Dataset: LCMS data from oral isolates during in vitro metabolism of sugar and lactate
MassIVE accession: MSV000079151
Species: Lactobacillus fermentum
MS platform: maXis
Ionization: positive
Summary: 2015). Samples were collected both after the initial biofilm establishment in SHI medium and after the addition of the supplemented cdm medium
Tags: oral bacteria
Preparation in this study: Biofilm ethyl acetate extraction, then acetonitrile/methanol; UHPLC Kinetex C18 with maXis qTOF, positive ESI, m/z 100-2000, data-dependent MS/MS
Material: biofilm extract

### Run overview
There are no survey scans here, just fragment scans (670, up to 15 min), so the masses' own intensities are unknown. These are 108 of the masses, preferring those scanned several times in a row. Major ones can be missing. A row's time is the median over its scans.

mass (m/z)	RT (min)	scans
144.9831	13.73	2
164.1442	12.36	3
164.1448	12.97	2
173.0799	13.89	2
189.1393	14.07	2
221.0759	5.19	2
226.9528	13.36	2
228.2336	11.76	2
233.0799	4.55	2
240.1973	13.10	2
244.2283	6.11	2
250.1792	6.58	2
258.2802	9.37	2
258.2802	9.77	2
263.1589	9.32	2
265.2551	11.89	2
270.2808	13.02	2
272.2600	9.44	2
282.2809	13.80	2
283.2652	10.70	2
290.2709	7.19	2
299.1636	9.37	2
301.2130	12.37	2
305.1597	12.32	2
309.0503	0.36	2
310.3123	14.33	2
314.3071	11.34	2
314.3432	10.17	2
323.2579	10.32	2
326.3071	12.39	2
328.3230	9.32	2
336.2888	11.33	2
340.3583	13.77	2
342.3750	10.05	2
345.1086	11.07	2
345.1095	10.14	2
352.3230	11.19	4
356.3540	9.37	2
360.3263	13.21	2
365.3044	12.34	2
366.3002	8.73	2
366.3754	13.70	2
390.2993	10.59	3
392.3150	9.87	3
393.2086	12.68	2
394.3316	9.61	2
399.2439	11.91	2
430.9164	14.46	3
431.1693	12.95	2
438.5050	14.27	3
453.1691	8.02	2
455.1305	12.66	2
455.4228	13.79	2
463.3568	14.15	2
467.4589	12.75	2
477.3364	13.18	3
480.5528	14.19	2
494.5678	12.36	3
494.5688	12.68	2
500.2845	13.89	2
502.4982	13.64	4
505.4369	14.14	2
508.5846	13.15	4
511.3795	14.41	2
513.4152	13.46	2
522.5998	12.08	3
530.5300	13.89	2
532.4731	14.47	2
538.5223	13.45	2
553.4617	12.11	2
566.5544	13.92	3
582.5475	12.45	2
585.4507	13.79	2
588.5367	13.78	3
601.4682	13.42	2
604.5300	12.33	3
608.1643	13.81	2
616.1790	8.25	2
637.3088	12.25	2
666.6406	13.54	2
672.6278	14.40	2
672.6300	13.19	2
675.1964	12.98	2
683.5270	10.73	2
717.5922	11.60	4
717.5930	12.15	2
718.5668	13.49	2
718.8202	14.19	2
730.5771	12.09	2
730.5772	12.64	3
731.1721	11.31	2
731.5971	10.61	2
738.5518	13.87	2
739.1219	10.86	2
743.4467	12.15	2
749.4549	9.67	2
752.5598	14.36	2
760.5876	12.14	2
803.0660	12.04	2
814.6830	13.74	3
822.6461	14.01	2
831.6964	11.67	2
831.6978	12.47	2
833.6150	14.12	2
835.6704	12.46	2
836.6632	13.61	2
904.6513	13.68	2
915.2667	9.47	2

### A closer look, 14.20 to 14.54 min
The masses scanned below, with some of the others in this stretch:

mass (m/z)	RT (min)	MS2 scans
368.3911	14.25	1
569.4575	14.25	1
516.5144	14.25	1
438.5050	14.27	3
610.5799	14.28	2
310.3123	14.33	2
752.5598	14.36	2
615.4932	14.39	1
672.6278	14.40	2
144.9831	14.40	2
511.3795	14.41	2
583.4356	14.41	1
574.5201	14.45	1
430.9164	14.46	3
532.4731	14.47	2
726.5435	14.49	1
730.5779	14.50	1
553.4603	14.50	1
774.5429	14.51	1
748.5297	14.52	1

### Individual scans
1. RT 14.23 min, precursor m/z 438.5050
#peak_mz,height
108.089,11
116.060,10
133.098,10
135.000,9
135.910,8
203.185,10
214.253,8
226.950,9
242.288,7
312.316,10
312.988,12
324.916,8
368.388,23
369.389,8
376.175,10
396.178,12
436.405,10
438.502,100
Best ion formula, uncertain: C30H64N+. This scan alone may not settle the call.

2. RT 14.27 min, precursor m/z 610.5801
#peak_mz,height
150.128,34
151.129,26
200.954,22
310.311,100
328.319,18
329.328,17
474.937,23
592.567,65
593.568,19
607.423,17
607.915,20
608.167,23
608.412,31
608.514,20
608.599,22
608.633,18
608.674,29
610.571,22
Ion C38H76NO4+, likely [M+H]+ of C38H75NO4; structure open.

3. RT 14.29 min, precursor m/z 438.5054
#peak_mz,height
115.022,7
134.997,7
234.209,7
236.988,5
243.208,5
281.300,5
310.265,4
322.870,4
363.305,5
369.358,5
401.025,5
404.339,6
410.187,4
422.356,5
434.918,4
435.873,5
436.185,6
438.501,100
Best ion formula, uncertain: C30H64N+. This scan alone may not settle the call.

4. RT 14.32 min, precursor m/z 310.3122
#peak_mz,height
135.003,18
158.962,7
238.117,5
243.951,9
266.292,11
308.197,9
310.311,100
Best ion formula, uncertain: C20H40NO+. Possibly formed in the source.

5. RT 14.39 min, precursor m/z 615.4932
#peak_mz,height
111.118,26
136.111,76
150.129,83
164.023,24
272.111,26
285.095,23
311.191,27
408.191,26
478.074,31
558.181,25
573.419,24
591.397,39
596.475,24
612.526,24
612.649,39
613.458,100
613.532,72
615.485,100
Low-mass fragments fit 150.129 C10H16N+, 111.118 C8H15+. No confident formula. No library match.

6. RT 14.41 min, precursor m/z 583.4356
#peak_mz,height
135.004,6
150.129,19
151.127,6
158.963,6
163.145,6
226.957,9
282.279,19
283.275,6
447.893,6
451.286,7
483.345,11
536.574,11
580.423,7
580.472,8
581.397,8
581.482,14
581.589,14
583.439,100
Low-mass fragments fit 150.129 C10H16N+. No confident formula. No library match.

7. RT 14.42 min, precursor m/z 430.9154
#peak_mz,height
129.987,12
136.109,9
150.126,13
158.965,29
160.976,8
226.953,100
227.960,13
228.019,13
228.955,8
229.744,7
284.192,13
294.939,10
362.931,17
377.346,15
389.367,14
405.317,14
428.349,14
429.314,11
Likely salt cluster ion. This scan alone may not settle the call.

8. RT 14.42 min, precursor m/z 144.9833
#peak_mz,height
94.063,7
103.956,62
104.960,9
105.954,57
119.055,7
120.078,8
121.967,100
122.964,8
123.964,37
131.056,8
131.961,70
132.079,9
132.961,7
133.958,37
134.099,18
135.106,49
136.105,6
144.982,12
Likely inorganic or metal-containing ion.

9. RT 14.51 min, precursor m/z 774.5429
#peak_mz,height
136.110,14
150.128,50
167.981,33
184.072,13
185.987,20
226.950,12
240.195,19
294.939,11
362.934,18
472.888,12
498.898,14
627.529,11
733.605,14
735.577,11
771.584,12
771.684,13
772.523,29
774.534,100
Low-mass fragments fit 150.128 C10H16N+. No confident formula. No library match.

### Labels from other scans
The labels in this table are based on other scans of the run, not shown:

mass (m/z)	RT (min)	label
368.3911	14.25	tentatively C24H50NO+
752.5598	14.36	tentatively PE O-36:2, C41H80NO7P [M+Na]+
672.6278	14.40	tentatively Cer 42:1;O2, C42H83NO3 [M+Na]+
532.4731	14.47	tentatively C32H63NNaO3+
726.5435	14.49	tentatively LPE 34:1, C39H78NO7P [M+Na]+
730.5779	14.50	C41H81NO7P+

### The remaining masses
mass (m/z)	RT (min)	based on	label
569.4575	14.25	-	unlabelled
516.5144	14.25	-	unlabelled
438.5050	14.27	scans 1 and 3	tentatively C30H64N+
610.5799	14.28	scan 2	probably C38H75NO4 [M+H]+
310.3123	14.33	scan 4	tentatively C20H40NO+
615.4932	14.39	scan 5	unlabelled
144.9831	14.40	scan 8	probably an inorganic or metal-containing ion
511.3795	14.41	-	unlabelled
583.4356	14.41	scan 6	unlabelled
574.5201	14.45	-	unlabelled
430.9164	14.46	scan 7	probably a salt cluster ion
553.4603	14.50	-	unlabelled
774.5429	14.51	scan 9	unlabelled
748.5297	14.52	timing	probably [M+2Na-H]+ of the molecule that gives 726.5435 (tentatively LPE 34:1)

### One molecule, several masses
- At 14.49 min, 2 masses probably come from one molecule, tentatively LPE 34:1 (C39H78NO7P): 726.5435 [M+Na]+ and 748.5297 [M+2Na-H]+.